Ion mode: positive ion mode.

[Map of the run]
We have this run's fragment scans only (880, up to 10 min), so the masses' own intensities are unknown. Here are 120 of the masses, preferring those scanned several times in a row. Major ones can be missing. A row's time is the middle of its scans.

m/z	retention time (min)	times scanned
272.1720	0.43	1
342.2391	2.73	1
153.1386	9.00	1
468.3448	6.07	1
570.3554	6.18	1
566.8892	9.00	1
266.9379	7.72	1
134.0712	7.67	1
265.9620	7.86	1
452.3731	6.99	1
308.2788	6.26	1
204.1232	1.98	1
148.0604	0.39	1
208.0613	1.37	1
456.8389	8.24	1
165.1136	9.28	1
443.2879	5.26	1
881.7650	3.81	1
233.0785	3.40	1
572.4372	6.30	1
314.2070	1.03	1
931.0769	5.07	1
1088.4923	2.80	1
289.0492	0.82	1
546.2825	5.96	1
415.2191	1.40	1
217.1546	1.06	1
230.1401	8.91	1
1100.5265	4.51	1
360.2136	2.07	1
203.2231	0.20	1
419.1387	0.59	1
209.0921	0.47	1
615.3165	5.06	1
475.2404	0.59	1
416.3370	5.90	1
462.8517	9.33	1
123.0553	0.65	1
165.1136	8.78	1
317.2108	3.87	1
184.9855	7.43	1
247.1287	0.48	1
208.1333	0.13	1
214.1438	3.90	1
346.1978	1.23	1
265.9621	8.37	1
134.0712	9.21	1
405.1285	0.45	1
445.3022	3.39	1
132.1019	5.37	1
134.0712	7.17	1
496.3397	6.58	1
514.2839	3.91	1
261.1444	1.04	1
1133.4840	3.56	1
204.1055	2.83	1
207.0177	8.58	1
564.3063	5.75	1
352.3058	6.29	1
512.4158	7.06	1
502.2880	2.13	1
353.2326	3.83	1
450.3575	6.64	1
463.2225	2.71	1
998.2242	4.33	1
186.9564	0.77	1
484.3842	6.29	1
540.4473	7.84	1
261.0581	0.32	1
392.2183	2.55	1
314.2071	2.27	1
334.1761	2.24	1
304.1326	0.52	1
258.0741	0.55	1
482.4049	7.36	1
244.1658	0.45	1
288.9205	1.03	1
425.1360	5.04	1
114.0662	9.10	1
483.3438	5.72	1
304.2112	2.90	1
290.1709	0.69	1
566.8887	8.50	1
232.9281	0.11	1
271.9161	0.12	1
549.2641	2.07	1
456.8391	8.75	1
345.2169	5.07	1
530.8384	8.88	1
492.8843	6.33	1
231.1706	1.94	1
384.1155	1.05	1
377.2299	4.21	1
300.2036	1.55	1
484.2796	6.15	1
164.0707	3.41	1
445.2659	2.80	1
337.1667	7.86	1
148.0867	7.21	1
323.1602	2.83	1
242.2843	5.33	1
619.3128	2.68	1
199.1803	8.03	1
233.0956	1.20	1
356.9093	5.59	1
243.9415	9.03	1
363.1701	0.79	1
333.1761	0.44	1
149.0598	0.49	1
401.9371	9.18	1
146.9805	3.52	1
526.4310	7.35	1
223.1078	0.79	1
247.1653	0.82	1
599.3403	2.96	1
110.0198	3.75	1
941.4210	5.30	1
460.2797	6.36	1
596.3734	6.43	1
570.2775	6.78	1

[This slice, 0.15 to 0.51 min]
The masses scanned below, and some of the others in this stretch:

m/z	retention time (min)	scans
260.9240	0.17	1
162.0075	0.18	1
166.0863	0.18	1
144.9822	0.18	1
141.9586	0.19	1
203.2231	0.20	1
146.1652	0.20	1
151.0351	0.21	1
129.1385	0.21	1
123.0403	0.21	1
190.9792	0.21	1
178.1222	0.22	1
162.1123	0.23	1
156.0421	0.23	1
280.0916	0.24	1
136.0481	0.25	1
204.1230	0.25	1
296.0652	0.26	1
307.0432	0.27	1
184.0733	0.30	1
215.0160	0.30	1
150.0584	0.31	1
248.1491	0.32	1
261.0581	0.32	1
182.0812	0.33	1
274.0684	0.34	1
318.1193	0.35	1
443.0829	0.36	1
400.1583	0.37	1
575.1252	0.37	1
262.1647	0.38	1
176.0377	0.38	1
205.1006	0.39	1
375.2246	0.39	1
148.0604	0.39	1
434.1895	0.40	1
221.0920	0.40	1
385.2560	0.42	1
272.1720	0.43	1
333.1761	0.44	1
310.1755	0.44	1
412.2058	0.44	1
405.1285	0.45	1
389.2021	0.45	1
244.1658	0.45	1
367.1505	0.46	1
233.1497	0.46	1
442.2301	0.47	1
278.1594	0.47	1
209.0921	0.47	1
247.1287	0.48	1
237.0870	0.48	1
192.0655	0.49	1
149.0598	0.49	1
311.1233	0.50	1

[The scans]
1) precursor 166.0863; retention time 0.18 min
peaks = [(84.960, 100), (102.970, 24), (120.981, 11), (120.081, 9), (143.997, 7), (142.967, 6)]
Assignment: Composition C9H12NO2+; not identified further. Some main peaks are unassigned, so the spectrum may be mixed.

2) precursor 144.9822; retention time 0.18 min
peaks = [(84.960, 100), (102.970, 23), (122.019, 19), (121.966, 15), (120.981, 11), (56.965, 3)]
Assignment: Likely inorganic or metal-containing ion. Estimated probability 0.80.

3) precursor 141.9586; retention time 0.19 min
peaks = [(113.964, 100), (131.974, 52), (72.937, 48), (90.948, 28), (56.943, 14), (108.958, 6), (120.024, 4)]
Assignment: Likely inorganic or metal-containing ion. Estimated probability 0.80.

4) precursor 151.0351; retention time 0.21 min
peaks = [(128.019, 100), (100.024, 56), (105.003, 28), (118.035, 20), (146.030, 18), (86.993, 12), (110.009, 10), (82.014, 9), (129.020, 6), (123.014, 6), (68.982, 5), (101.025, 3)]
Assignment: Reads as magnesium adduct ion (MgC5H7N2O2+). Estimated probability 0.79.

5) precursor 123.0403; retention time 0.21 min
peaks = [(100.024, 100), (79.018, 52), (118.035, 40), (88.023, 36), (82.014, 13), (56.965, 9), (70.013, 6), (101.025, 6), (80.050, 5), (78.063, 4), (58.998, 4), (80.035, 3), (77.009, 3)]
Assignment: Reads as magnesium adduct ion (MgC4H7N2O+). This scan alone may not settle the call. Estimated probability 0.85.

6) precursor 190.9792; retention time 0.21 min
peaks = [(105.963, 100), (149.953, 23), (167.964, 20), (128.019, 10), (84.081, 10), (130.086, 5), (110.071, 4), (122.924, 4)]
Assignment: Likely inorganic or metal-containing ion. Estimated probability 0.80.

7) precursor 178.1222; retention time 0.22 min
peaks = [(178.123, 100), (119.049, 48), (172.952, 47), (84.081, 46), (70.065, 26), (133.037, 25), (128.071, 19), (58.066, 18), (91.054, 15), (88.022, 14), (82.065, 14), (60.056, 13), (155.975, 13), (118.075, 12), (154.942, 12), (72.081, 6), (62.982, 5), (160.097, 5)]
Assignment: C11H16NO+; most likely C11H15NO as [M+H]+. No structure assigned. This scan alone may not settle the call. Estimated probability 0.82.
Peak assignments: 178.123 precursor; 119.049 C8H7O+ (C3H9N lost); 91.054 C7H7+ (C4H9NO lost); 84.081 C5H10N+ (C6H6O lost); 82.065 C5H8N+ (C6H8O lost); 72.081 C4H10N+ (C7H6O lost); 70.065 C4H8N+ (C7H8O lost); 58.066 C3H8N+ (C8H8O lost)

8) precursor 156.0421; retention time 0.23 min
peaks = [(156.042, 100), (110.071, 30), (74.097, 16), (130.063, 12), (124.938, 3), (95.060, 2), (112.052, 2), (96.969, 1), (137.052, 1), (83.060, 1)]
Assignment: Likely inorganic or metal-containing ion. This scan alone may not settle the call. Estimated probability 0.78.

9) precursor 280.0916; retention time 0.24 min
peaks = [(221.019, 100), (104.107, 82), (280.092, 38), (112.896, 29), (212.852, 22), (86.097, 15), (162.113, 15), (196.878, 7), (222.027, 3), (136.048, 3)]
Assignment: [M+Na]+ of C8H20NO6P: Glycero-3-phosphocholine, C[N+](C)(C)CCOP(=O)([O-])OCC(O)CO. Estimated probability 0.95.
Peak assignments: 280.092 precursor; 221.019 C5H11NaO6P+ (*CCOP(=O)([O-])OCC(O)CO); 162.113 C7H16NO3+ (CH4NaO3P lost); 104.107 C5H14NO+ choline; 86.097 C5H12N+ (C3H8NaO6P lost)
Structure candidates for C8H20NO6P [M+Na]+, most likely first: 95% Glycero-3-phosphocholine, C[N+](C)(C)CCOP(=O)([O-])OCC(O)CO; 5% not listed

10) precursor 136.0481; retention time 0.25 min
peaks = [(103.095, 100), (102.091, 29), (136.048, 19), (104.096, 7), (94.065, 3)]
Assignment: Ion formula probably C4H7N3NaO+. This ion alone may not settle the call.

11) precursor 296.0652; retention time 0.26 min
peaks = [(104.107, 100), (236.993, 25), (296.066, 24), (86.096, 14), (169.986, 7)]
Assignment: Appears at about the same time as scan 9, and the two masses fit one molecule, C8H20NO6P, as [M+Na]+ there and [M+K]+ here. [M+K]+ of C8H20NO6P, probably Glycero-3-phosphocholine, C[N+](C)(C)CCOP(=O)([O-])OCC(O)CO. Estimated probability 0.78.
Peak assignments: 296.066 precursor; 236.993 C5H11KO6P+ (*CCOP(=O)([O-])OCC(O)CO); 104.107 C5H14NO+ choline; 86.096 C5H12N+
Structure candidates for C8H20NO6P [M+K]+, most likely first: 78% Glycero-3-phosphocholine, C[N+](C)(C)CCOP(=O)([O-])OCC(O)CO; 22% not listed

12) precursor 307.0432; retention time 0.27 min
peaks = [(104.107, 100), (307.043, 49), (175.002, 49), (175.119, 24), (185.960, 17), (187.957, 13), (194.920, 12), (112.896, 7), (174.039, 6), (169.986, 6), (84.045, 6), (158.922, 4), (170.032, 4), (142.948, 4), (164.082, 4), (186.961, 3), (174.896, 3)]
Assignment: Precursor loses C5H8O4 to 175.002. Fragments with one fitting formula: 104.107 C5H14NO+, 84.045 C4H6NO+.

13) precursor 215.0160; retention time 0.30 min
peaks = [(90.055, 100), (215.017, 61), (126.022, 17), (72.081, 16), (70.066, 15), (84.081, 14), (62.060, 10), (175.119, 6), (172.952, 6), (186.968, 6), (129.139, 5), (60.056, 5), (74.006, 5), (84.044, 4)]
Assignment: Candidate ion formulas, none certain: C4H11N2O4S2+ 0.48.

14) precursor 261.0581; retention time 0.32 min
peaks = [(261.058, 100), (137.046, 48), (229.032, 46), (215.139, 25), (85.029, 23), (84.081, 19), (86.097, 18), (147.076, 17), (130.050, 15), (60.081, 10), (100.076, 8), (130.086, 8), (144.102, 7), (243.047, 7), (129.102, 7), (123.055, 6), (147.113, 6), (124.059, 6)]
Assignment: Precursor loses H2O to 243.047, CH4O to 229.032. Fragments with one fitting formula: 137.046 C5H5N4O+, 130.050 C5H8NO3+, 123.055 C6H7N2O+, 85.029 C4H5O2+, 60.081 C3H10N+.

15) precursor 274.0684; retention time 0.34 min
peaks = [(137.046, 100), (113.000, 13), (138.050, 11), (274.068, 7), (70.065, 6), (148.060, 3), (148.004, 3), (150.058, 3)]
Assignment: Ion formula probably C9H17KNO6+. This ion alone may not settle the call.

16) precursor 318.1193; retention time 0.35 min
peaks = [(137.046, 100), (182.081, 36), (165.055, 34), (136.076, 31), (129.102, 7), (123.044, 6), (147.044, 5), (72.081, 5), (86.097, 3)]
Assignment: Fragments with one fitting formula: 137.046 C5H5N4O+, 136.076 C8H10NO+, 129.102 C6H13N2O+, 123.044 C7H7O2+, 72.081 C4H10N+. Candidate ion formulas, none certain: C14H16N5O4+ 0.31; C14H24NO3S2+ 0.30.

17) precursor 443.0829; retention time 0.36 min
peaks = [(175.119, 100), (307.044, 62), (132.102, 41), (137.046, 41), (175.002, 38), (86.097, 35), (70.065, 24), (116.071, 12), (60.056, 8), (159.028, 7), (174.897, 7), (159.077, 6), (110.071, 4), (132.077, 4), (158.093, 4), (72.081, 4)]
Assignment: Fragments with one fitting formula: 159.077 C6H11N2O3+, 137.046 C5H5N4O+, 132.102 C6H14NO2+, 116.071 C5H10NO2+, 86.097 C5H12N+, 70.065 C4H8N+.

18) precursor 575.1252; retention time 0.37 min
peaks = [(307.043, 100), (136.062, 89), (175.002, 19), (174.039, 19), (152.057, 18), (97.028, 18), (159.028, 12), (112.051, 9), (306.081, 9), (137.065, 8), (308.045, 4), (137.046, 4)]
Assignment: Fragments with one fitting formula: 136.062 C5H6N5+, 112.051 C4H6N3O+, 97.028 C5H5O2+. Candidate ion formulas, none certain: C16H29N6O13P2+ 0.09.

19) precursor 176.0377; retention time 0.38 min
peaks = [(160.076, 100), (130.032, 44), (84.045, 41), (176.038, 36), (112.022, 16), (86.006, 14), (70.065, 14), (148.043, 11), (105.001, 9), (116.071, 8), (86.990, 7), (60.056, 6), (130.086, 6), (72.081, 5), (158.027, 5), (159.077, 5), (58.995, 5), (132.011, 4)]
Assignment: Composition C6H10NO3S+; not identified further. Estimated probability 0.93.
Peak assignments: 176.038 precursor; 158.027 C6H8NO2S+ (H2O lost); 148.043 C5H10NO2S+ (CO lost); 132.011 C4H6NO2S+ (C2H4O lost); 130.032 C5H8NOS+ (CH2O2 lost); 116.071 C5H10NO2+ (COS lost); 112.022 C5H6NS+ (CH2O2 + H2O lost); 105.001 C3H5O2S+ (C3H5NO lost); 86.990 C3H3OS+ (C3H7NO2 lost); 86.006 C3H4NS+ (C3H6O3 lost); 84.045 C4H6NO+ (C2H4O2S lost); 72.081 C4H10N+ (C2O3S lost); 70.065 C4H8N+ (C2H2O3S lost); 58.995 C2H3S+ (C4H7NO3 lost)

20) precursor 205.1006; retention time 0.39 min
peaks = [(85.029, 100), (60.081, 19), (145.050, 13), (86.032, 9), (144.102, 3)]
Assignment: Ion formula probably C8H17N2O2S+. This ion alone may not settle the call. Estimated probability 0.66.
Peak assignments: 85.029 C4H5O2+ (C4H12N2S lost); 60.081 C3H10N+ (C5H7NO2S lost)

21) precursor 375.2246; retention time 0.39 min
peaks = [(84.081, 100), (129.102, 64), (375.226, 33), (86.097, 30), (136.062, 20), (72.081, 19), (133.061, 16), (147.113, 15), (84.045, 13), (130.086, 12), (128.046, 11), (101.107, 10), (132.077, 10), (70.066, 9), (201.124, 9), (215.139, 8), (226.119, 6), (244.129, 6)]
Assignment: C16H31N4O6+; most likely C16H30N4O6 as [M+H]+. No structure assigned. Estimated probability 0.87.
Peak assignments: 375.226 precursor; 244.129 C10H18N3O4+ (C6H13NO2 lost); 226.119 C10H16N3O3+ (C6H15NO3 lost); 215.139 C10H19N2O3+ (C6H12N2O3 lost); 201.124 C9H17N2O3+ (C7H14N2O3 lost); 147.113 C6H15N2O2+; 133.061 C4H9N2O3+; 132.077 C4H10N3O2+; 130.086 C6H12NO2+; 129.102 C6H13N2O+; 128.046 C4H6N3O2+; 101.107 C5H13N2+; 86.097 C5H12N+; 84.081 C5H10N+; 84.045 C4H6NO+; 72.081 C4H10N+; 70.066 C4H8N+
Structure candidates for C16H30N4O6 [M+H]+, most likely first: 27% aspartylleucyllysine, CC(C)CC(NC(=O)C(N)CC(=O)O)C(=O)NC(CCCCN)C(=O)O; 6% aspartylisoleucyllysine, CCC(C)C(NC(=O)C(N)CC(=O)O)C(=O)NC(CCCCN)C(=O)O; 4% leucylaspartyllysine, CC(C)CC(N)C(=O)NC(CC(=O)O)C(=O)NC(CCCCN)C(=O)O; 63% not listed

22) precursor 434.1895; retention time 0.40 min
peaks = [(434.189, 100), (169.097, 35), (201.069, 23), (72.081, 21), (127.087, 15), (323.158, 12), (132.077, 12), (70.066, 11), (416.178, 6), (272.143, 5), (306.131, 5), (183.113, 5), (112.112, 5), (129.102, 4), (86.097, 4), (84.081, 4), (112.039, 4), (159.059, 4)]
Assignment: C17H32N5O4S2+; most likely C17H31N5O4S2 as [M+H]+. No structure assigned. Estimated probability 0.85.
Peak assignments: 434.189 precursor; 416.178 C17H30N5O3S2+ (H2O lost); 323.158 C12H27N4O2S2+ (C5H5NO2 lost); 306.131 C12H24N3O2S2+ (C5H8N2O2 lost); 272.143 C12H22N3O2S+ (C5H10N2O2S lost); 183.113 C9H15N2O2+; 169.097 C8H13N2O2+; 159.059 C6H11N2OS+; 132.077 C4H10N3O2+; 129.102 C6H13N2O+; 127.087 C6H11N2O+; 112.112 C7H14N+; 112.039 C5H6NO2+; 86.097 C5H12N+; 84.081 C5H10N+; 72.081 C4H10N+; 70.066 C4H8N+

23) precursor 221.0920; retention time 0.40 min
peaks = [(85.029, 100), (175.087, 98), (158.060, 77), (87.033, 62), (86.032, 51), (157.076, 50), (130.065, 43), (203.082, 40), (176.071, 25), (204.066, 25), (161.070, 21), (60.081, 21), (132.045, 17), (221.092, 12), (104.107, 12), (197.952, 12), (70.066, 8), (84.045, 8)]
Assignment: [M+H]+ of C11H12N2O3; best candidate, uncertain: Oxindolylalanine, NC(CC1C(=O)Nc2ccccc21)C(=O)O. Estimated probability 0.52.
Peak assignments: 221.092 precursor; 204.066 C11H10NO3+ (NH3 lost); 203.082 C11H11N2O2+ (H2O lost); 176.071 C10H10NO2+ (CH3NO lost); 175.087 C10H11N2O+ (CH2O2 lost); 161.070 C9H9N2O+ (C2H4O2 lost); 158.060 C10H8NO+ (CH5NO2 lost); 157.076 C10H9N2+ (CH2O2 + H2O lost); 132.045 C8H6NO+ (C3H7NO2 lost); 130.065 C9H8N+ (C2H5NO3 lost); 85.029 C4H5O2+ (C7H8N2O lost); 84.045 C4H6NO+ (C7H7NO2 lost); 70.066 C4H8N+ (C7H5NO3 lost)
Structure candidates for C11H12N2O3 [M+H]+, most likely first: 52% Oxindolylalanine, NC(CC1C(=O)Nc2ccccc21)C(=O)O; 48% not listed

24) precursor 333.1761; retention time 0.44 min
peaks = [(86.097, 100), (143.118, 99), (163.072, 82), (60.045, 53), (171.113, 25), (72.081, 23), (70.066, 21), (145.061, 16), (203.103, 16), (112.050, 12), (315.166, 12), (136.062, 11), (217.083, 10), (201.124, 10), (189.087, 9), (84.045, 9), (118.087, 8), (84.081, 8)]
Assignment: C13H25N4O6+; most likely C13H24N4O6 as [M+H]+. No structure assigned. Estimated probability 0.98.
Peak assignments: 315.166 C13H23N4O5+ (H2O lost); 217.083 C8H13N2O5+ (C5H12N2O lost); 203.103 C8H15N2O4+ (C5H10N2O2 lost); 201.124 C9H17N2O3+ (C4H8N2O3 lost); 189.087 C7H13N2O4+ (C6H12N2O2 lost); 171.113 C8H15N2O2+ (C5H10N2O4 lost); 163.072 C5H11N2O4+ (C8H14N2O2 lost); 145.061 C5H9N2O3+ (C8H16N2O3 lost); 143.118 C7H15N2O+ (C6H10N2O5 lost); 118.087 C5H12NO2+; 112.050 C4H6N3O+; 86.097 C5H12N+; 84.081 C5H10N+; 84.045 C4H6NO+; 72.081 C4H10N+; 70.066 C4H8N+; 60.045 C2H6NO+

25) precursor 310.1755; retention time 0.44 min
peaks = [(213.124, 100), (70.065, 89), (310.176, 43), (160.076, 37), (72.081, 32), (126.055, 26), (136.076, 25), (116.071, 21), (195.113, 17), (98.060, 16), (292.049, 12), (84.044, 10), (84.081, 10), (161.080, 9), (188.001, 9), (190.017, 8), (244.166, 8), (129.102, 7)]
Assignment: Likely Pro-Pro-Pro, O=C(O)C1CCCN1C(=O)C1CCCN1C(=O)C1CCCN1 or a close isomer (C15H23N3O4, [M+H]+). Estimated probability 0.74.
Peak assignments: 310.176 precursor; 244.166 C11H22N3O3+ (C4H2O lost); 213.124 C10H17N2O3+ (C5H7NO lost); 195.113 C10H15N2O2+ (C5H9NO2 lost); 160.076 C10H10NO+ (C5H14N2O3 lost); 136.076 C8H10NO+ (C7H14N2O3 lost); 129.102 C6H13N2O+ (C9H11NO3 lost); 126.055 C6H8NO2+ (C9H16N2O2 lost); 116.071 C5H10NO2+ (C10H14N2O2 lost); 98.060 C5H8NO+; 84.081 C5H10N+; 84.044 C4H6NO+; 72.081 C4H10N+; 70.065 C4H8N+

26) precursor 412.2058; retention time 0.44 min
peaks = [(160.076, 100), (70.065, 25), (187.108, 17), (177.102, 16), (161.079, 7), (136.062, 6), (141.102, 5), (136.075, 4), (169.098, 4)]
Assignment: Fragments with one fitting formula: 141.102 C7H13N2O+, 136.062 C5H6N5+, 70.065 C4H8N+.

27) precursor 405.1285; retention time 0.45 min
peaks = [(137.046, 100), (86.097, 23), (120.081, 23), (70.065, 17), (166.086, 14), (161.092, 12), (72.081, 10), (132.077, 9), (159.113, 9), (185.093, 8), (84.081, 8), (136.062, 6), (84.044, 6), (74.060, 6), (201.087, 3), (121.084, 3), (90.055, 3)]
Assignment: Fragments with one fitting formula: 161.092 C6H13N2O3+, 159.113 C7H15N2O2+, 137.046 C5H5N4O+, 136.062 C5H6N5+, 120.081 C8H10N+, 86.097 C5H12N+, 84.081 C5H10N+, 84.044 C4H6NO+, 74.060 C3H8NO+, 72.081 C4H10N+, 70.065 C4H8N+. Candidate ion formulas, none certain: C13H22N6O7P+ 0.09.

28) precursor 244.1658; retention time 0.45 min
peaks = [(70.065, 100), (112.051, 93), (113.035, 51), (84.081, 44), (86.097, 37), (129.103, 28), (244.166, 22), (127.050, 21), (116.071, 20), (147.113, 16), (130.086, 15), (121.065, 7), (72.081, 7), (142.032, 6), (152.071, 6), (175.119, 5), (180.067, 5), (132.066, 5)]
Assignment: C11H22N3O3+; most likely C11H21N3O3 as [M+H]+. No structure assigned. Estimated probability 0.96.
Peak assignments: 244.166 precursor; 152.071 C8H10NO2+; 147.113 C6H15N2O2+ (C5H7NO lost); 132.066 C5H10NO3+ (C6H12N2 lost); 130.086 C6H12NO2+ (C5H10N2O lost); 129.103 C6H13N2O+ (C5H9NO2 lost); 127.050 C5H7N2O2+ (C6H15NO lost); 121.065 C8H9O+; 116.071 C5H10NO2+ (C6H12N2O lost); 113.035 C4H5N2O2+ (C7H17NO lost); 112.051 C4H6N3O+ (C7H16O2 lost); 86.097 C5H12N+ (C6H10N2O3 lost); 84.081 C5H10N+ (C6H12N2O3 lost); 72.081 C4H10N+ (C7H12N2O3 lost); 70.065 C4H8N+ (C7H14N2O3 lost)
Structure candidates for C11H21N3O3 [M+H]+, most likely first: 16% prolyllysine, NCCCCC(NC(=O)C1CCCN1)C(=O)O; 7% Lysylproline, NCCCCC(N)C(=O)N1CCCC1C(=O)O; 77% not listed

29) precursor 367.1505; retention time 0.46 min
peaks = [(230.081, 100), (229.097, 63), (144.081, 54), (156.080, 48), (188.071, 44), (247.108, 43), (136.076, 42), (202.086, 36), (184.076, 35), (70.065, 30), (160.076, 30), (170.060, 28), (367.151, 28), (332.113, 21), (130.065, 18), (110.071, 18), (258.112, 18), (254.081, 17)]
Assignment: Precursor loses H2O + NH3 to 332.113. Candidate ion formulas, none certain: C17H23N2O7+ 0.61. Assuming C17H23N2O7+: assigned ions: 332.113 C17H18NO6+, 258.112 C15H16NO3+, 254.081 C15H12NO3+, 247.108 C13H15N2O3+, 230.081 C13H12NO3+, 229.097 C13H13N2O2+, 202.086 C12H12NO2+, 188.071 C11H10NO2+, 184.076 C12H10NO+, 170.060 C11H8NO+, 160.076 C10H10NO+, 156.080 C11H10N+, 144.081 C10H10N+, 136.076 C8H10NO+, 130.065 C9H8N+, 70.065 C4H8N+.

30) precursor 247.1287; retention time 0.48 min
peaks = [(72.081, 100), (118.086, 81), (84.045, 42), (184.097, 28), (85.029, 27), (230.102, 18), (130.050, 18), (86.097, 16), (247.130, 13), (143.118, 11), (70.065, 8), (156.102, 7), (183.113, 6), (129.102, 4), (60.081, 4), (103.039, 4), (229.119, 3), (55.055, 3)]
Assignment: [M+H]+ of C10H18N2O5; best candidate, uncertain: gamma-glutamylvaline, CC(C)C(NC(=O)CCC(N)C(=O)O)C(=O)O. Estimated probability 0.69. Likely class: Carboxylic acids and derivatives.
Peak assignments: 247.130 precursor; 230.102 C10H16NO5+ (NH3 lost); 184.097 C9H14NO3+ (CH5NO2 lost); 183.113 C9H15N2O2+ (CH2O2 + H2O lost); 156.102 C8H14NO2+ (C2H5NO3 lost); 143.118 C7H15N2O+ (C3H4O4 lost); 130.050 C5H8NO3+ (C5H11NO2 lost); 129.102 C6H13N2O+ (C4H6O4 lost); 118.086 C5H12NO2+ (C5H7NO3 lost); 103.039 C4H7O3+ (C6H12N2O2 lost); 86.097 C5H12N+ (C5H7NO5 lost); 85.029 C4H5O2+ (C6H14N2O3 lost); 84.045 C4H6NO+ (C6H13NO4 lost); 72.081 C4H10N+ (C6H9NO5 lost); 70.065 C4H8N+ (C6H11NO5 lost); 60.081 C3H10N+ (C7H9NO5 lost)
Structure candidates for C10H18N2O5 [M+H]+, most likely first: 69% gamma-glutamylvaline, CC(C)C(NC(=O)CCC(N)C(=O)O)C(=O)O; 4% 2-amino-5-[[(1S)-1-carboxybutyl]amino]-5-oxopentanoic acid, CCCC(NC(=O)CCC(N)C(=O)O)C(=O)O; 27% not listed

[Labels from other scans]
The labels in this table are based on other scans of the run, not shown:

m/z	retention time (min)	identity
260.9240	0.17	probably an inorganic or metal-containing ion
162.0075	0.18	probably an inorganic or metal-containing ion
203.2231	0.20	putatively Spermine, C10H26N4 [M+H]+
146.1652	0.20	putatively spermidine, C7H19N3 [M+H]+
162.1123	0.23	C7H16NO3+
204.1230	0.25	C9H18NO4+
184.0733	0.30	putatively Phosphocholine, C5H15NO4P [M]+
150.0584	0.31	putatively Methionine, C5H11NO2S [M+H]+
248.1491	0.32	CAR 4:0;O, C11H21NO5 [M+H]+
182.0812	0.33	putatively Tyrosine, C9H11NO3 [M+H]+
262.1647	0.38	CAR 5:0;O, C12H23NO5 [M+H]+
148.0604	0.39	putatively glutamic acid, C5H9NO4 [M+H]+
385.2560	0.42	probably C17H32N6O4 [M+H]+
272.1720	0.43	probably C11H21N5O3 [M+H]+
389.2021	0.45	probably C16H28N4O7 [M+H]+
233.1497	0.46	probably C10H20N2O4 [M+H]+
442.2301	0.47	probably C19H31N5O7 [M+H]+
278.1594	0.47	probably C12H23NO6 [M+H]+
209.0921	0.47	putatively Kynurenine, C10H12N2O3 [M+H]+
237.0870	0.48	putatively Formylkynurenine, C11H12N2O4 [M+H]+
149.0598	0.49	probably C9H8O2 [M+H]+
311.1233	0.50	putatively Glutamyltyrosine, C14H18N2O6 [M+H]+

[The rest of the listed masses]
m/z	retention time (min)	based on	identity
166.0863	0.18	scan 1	probably C9H12NO2+ (the spectrum may be mixed)
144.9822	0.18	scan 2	probably an inorganic or metal-containing ion
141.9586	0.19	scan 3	probably an inorganic or metal-containing ion
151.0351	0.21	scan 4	probably a magnesium adduct ion
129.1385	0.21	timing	probably [M+H-NH3]+ of the molecule that gives 146.1652 (putatively spermidine)
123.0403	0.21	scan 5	probably a magnesium adduct ion
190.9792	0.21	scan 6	probably an inorganic or metal-containing ion
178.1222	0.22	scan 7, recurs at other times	probably C11H15NO [M+H]+ (perhaps background, or a peak's tail)
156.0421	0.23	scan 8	probably an inorganic or metal-containing ion
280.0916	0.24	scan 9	Glycero-3-phosphocholine, C8H20NO6P [M+Na]+
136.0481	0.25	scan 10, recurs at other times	tentatively C4H7N3NaO+ (perhaps background, or a peak's tail)
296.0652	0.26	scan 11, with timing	probably [M+K]+ of the molecule that gives 280.0916 (Glycero-3-phosphocholine)
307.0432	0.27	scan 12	unknown
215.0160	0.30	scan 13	unknown
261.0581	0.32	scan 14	unknown
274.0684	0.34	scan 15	tentatively C9H17KNO6+
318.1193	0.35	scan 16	unknown
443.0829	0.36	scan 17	unknown
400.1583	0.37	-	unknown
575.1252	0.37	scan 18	unknown
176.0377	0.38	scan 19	C6H10NO3S+
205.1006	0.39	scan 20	tentatively C8H17N2O2S+
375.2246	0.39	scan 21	probably C16H30N4O6 [M+H]+
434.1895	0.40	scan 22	probably C17H31N5O4S2 [M+H]+
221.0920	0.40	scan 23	tentatively Oxindolylalanine, C11H12N2O3 [M+H]+
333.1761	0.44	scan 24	probably C13H24N4O6 [M+H]+
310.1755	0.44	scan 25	likely Pro-Pro-Pro or an isomer, C15H23N3O4 [M+H]+
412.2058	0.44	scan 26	unknown
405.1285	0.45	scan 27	unknown
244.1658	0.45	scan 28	probably C11H21N3O3 [M+H]+
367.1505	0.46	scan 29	unknown
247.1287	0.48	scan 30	tentatively gamma-glutamylvaline, C10H18N2O5 [M+H]+
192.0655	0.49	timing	probably [M+H-NH3]+ of the molecule that gives 209.0921 (putatively Kynurenine)

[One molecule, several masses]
- At 0.20 min, 2 masses probably come from one molecule, putatively spermidine (C7H19N3): 146.1652 [M+H]+ and 129.1385 [M+H-NH3]+.
- At 0.24 min, 2 masses probably come from one molecule, Glycero-3-phosphocholine (C8H20NO6P): 280.0916 [M+Na]+ and 296.0652 [M+K]+.
- At 0.47 min, 2 masses probably come from one molecule, putatively Kynurenine (C10H12N2O3): 209.0921 [M+H]+ and 192.0655 [M+H-NH3]+.